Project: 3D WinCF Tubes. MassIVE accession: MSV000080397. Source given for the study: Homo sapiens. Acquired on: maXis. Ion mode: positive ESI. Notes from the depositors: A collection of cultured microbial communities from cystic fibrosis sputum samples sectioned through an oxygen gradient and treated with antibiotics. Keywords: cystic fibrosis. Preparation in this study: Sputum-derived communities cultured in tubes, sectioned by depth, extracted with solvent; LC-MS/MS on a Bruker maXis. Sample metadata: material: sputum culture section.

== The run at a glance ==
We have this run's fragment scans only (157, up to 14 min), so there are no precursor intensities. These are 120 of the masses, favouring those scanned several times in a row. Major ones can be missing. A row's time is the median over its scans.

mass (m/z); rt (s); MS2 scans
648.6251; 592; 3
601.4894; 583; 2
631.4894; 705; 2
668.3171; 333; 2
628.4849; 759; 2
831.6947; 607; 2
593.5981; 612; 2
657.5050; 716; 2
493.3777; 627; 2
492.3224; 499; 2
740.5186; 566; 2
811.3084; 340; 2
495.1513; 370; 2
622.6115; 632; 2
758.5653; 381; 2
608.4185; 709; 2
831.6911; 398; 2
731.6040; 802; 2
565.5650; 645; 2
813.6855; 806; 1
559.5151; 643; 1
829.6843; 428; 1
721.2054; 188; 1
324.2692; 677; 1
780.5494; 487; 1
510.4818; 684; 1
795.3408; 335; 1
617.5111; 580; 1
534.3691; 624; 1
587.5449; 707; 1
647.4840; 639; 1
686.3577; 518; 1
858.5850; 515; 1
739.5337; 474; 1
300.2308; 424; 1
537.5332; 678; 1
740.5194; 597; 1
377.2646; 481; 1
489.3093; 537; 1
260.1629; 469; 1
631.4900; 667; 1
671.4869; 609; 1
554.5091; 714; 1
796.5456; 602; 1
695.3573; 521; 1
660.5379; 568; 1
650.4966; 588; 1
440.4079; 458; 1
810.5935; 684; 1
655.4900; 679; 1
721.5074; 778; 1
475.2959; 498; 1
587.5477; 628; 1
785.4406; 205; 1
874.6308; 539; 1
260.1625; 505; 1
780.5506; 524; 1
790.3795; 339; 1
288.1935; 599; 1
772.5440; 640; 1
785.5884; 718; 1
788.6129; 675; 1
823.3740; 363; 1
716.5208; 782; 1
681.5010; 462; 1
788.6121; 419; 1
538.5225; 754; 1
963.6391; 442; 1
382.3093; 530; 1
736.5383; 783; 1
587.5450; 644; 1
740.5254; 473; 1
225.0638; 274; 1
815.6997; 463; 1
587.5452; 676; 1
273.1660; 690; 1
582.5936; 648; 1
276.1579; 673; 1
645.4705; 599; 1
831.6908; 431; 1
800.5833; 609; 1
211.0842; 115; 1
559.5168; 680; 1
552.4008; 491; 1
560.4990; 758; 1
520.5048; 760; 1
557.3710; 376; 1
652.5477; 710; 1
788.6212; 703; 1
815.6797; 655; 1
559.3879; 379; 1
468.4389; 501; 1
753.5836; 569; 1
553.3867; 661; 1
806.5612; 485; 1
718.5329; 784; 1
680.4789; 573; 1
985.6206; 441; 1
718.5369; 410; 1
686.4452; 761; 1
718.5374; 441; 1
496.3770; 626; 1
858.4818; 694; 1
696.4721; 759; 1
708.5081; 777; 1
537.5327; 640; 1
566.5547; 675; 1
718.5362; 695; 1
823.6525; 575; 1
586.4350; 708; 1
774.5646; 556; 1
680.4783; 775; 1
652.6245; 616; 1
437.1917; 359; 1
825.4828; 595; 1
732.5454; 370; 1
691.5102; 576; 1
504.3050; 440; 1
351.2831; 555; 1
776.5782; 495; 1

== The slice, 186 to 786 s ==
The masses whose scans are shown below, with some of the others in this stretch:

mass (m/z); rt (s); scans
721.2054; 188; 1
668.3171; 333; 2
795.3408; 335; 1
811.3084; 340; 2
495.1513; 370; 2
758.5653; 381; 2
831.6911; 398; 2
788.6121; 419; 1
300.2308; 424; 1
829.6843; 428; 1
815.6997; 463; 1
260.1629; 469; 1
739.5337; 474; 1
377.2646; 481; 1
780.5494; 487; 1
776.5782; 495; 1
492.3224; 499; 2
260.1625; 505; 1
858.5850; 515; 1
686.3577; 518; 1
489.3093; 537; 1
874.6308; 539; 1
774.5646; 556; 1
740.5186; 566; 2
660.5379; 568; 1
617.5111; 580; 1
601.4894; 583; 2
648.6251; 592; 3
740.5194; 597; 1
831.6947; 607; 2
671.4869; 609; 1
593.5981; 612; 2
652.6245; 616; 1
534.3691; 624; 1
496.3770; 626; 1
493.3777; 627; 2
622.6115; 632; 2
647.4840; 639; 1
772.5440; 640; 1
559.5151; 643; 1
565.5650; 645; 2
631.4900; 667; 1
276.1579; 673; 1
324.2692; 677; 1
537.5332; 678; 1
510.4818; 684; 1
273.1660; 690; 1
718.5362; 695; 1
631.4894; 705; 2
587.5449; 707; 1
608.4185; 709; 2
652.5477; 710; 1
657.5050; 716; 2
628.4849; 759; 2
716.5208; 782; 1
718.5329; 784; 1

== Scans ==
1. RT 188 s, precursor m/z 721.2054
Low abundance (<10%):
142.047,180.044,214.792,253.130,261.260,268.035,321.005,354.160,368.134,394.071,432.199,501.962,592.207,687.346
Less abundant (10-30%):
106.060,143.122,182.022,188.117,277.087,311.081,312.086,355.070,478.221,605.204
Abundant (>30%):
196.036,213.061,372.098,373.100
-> Best ion formula, uncertain: C32H38N6NaO8S2+. This scan alone may not settle the call.

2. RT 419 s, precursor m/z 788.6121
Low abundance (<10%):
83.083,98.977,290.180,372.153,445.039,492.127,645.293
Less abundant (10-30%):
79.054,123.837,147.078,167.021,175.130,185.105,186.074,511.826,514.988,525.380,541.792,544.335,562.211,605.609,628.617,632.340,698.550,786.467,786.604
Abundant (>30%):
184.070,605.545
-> Best ion formula, uncertain: C44H87NO8P+.

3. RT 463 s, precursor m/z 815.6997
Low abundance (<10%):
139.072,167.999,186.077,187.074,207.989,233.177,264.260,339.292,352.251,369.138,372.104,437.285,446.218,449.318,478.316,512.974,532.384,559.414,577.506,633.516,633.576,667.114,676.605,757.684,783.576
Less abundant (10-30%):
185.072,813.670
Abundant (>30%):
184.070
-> The ion is C47H96N2O6P+.

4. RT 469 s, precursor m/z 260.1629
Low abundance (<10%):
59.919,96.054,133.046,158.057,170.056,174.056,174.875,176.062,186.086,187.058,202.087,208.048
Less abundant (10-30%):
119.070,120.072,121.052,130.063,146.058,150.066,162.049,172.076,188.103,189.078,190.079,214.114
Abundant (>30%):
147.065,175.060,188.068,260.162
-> Best ion formula, uncertain: C16H22NO2+. Some main peaks are unassigned, so the spectrum may be mixed.

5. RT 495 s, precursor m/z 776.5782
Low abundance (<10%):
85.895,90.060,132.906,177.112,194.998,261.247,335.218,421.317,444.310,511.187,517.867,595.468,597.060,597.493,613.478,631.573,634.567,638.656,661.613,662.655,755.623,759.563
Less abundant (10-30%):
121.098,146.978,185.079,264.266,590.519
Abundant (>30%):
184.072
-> Best ion formula, uncertain: C42H83NO9P+. Class: Glycerophospholipids.
Peaks: 444.310 C20H47NO7P+; 264.266 C18H34N+; 185.079 C9H13O4+

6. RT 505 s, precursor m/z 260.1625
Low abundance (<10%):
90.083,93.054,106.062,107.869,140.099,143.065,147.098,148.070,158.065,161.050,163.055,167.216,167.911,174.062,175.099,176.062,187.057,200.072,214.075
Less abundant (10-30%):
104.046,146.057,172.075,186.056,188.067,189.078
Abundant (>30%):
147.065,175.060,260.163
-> Best ion formula, uncertain: C16H22NO2+. Some main peaks are unassigned, so the spectrum may be mixed.

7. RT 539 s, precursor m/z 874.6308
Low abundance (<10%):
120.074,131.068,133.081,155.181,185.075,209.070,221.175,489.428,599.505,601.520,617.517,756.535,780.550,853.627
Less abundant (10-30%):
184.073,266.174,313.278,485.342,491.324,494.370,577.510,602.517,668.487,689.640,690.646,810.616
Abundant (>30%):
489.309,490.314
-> Best ion formula, uncertain: C51H89NO8P+.
Peaks: 810.616 C50H85NO5P+; 780.550 C44H79NO8P+; 689.640 C45H85O4+; 601.520 C39H69O4+; 491.324 C29H48O4P+; 489.428 C32H57O3+; 489.309 C29H46O4P+; 266.174 C15H24NO3+; 221.175 C11H25O4+

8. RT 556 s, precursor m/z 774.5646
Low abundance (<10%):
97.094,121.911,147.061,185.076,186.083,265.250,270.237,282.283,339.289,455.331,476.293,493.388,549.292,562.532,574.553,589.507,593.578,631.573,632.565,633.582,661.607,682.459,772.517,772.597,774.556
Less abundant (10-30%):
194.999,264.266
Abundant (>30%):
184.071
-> Likely formula C42H80NO9P ([M+H]+, ion C42H81NO9P+).
Peaks: 774.556 C42H81NO9P+ precursor; 633.582 C41H77O4+; 574.553 C38H72NO2+; 493.388 C30H53O5+; 476.293 C20H47NO9P+; 455.331 C26H47O6+; 339.289 C21H39O3+; 265.250 C18H33O+; 264.266 C18H34N+

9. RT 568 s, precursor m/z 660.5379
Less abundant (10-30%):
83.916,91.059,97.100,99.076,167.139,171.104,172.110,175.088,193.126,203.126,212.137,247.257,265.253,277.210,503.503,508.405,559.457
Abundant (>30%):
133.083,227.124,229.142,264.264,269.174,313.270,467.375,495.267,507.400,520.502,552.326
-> Small ions: 97.100 C7H13+. No confident formula. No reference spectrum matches.

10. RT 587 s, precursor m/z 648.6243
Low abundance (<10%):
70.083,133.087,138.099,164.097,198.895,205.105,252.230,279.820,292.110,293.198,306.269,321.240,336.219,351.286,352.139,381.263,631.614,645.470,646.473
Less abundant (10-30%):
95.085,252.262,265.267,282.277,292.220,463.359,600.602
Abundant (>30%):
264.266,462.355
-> Probably Cer 42:2;O2, C42H81NO3, as [M+H]+.
Peaks: 600.602 C41H78NO+; 351.286 C22H39O3+; 321.240 C20H33O3+; 282.277 C18H36NO+; 264.266 C18H34N+; 252.230 C16H30NO+; 95.085 C7H11+

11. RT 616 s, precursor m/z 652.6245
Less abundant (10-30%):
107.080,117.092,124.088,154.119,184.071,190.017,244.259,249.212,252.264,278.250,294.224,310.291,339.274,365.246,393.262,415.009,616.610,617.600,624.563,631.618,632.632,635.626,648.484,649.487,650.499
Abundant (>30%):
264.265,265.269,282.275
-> Best ion formula, uncertain: C41H82NO4+. Some main peaks are unassigned, so the spectrum may be mixed.

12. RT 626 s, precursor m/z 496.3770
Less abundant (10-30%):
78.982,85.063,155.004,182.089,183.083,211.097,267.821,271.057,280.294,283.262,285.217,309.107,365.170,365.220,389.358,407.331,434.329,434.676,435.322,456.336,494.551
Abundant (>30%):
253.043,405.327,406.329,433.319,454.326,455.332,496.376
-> The ion is C30H51NNaO3+. This ion alone may not settle the call. Some main peaks are unassigned, so the spectrum may be mixed.

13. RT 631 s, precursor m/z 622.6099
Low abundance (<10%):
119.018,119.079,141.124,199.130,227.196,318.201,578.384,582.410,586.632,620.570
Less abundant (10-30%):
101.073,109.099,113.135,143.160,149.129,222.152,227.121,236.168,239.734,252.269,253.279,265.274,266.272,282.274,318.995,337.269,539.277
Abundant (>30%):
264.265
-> Probably Cer 40:1;O2, C40H79NO3, as [M+H]+. Some main peaks are unassigned, so the spectrum may be mixed.

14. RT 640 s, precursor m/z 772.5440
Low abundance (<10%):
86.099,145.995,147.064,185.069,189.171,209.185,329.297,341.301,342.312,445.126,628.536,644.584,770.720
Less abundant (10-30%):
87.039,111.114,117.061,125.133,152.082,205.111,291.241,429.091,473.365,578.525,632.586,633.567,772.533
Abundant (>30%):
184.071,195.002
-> Tentatively the lipid PC 34:3;O (C42H78NO9P, [M+H]+). This scan alone may not settle the call.
Peaks: 628.536 C37H75NO4P+; 473.365 C30H49O4+; 341.301 C21H41O3+; 147.064 C6H11O4+; 125.133 C9H17+

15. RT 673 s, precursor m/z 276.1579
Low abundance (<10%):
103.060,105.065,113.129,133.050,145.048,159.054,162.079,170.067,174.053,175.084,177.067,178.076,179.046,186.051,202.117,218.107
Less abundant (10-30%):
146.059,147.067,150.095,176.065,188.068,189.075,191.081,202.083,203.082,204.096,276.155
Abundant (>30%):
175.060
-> Best ion formula, uncertain: C16H22NO3+. Some main peaks are unassigned, so the spectrum may be mixed.

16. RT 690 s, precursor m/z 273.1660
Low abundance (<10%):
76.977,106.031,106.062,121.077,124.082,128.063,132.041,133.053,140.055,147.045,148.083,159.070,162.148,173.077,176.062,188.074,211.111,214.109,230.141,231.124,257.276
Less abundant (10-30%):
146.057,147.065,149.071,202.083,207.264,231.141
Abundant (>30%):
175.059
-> Small ions: 162.148 C8H20NO2+. No confident formula. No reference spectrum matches.

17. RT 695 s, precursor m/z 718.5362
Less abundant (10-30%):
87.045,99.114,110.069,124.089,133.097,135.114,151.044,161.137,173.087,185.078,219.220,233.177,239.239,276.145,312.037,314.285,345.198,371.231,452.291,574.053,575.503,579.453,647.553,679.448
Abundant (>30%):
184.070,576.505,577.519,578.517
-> The ion is C39H77NO8P+.

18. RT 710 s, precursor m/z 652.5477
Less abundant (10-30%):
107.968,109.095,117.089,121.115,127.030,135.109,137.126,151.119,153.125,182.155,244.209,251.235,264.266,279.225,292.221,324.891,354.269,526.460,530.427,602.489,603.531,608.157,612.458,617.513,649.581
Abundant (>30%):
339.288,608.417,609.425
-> Best ion formula, uncertain: C39H74NO6+. This scan alone may not settle the call. Some main peaks are unassigned, so the spectrum may be mixed.

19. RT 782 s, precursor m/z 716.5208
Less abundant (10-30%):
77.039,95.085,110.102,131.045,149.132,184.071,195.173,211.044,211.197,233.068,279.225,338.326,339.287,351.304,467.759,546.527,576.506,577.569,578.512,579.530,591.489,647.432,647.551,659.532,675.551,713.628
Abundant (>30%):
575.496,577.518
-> Best ion formula, uncertain: C39H75NO8P+. Class: Glycerophospholipids.
Peaks: 591.489 C37H68O3P+; 578.512 C36H68NO4+; 577.518 C37H69O4+; 576.506 C33H71NO4P+; 351.304 C26H39+; 339.287 C21H39O3+; 195.173 C13H23O+; 149.132 C11H17+; 95.085 C7H11+; 77.039 C6H5+

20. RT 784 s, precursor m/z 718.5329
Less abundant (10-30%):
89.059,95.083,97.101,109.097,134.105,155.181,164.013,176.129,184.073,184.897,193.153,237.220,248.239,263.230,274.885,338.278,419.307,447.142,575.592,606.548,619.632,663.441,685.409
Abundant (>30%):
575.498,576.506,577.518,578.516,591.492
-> Best ion formula, uncertain: C39H77NO8P+.
Peaks: 606.548 C38H72NO4+; 578.516 C36H68NO4+; 577.518 C37H69O4+; 576.506 C33H71NO4P+; 237.220 C16H29O+; 176.129 C8H18NO3+; 97.101 C7H13+

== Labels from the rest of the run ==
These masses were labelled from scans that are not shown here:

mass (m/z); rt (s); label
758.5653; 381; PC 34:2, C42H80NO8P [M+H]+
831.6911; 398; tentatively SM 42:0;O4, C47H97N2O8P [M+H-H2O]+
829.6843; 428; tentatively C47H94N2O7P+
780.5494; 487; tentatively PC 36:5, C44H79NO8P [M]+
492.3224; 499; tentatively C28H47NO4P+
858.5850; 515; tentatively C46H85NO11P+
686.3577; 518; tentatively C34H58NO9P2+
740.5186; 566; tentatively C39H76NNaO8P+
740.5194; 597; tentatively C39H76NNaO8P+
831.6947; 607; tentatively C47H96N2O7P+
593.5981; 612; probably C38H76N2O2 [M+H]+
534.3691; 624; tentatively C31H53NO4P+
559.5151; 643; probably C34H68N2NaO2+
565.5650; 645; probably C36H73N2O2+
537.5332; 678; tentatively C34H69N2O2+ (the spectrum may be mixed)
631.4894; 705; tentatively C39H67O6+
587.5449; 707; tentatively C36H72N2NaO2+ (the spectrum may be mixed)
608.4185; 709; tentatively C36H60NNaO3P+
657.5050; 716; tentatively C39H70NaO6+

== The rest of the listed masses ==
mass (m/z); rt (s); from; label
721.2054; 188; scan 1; tentatively C32H38N6NaO8S2+
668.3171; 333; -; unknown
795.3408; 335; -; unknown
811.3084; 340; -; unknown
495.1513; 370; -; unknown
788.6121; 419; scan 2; tentatively C44H87NO8P+
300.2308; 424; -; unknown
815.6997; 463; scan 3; probably C47H96N2O6P+
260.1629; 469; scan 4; tentatively C16H22NO2+ (the spectrum may be mixed)
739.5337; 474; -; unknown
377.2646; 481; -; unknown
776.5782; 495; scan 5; tentatively C42H83NO9P+
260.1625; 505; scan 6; tentatively C16H22NO2+ (the spectrum may be mixed)
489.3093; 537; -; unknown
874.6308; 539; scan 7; tentatively C51H89NO8P+
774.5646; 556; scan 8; probably C42H80NO9P [M+H]+
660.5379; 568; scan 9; unknown
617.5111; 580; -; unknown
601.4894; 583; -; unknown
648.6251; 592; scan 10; likely Cer 42:2;O2, C42H81NO3 [M+H]+
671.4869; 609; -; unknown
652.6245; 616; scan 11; tentatively C41H82NO4+ (the spectrum may be mixed)
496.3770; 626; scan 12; probably C30H51NNaO3+ (the spectrum may be mixed)
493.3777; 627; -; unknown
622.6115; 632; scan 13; likely Cer 40:1;O2, C40H79NO3 [M+H]+ (the spectrum may be mixed)
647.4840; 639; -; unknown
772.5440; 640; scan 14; tentatively PC 34:3;O, C42H78NO9P [M+H]+
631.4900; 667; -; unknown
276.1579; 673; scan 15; tentatively C16H22NO3+ (the spectrum may be mixed)
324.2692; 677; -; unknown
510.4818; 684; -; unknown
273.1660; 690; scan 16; unknown
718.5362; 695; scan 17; probably C39H77NO8P+
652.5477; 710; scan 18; tentatively C39H74NO6+ (the spectrum may be mixed)
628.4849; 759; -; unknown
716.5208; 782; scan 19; tentatively C39H75NO8P+
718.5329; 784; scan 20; tentatively C39H77NO8P+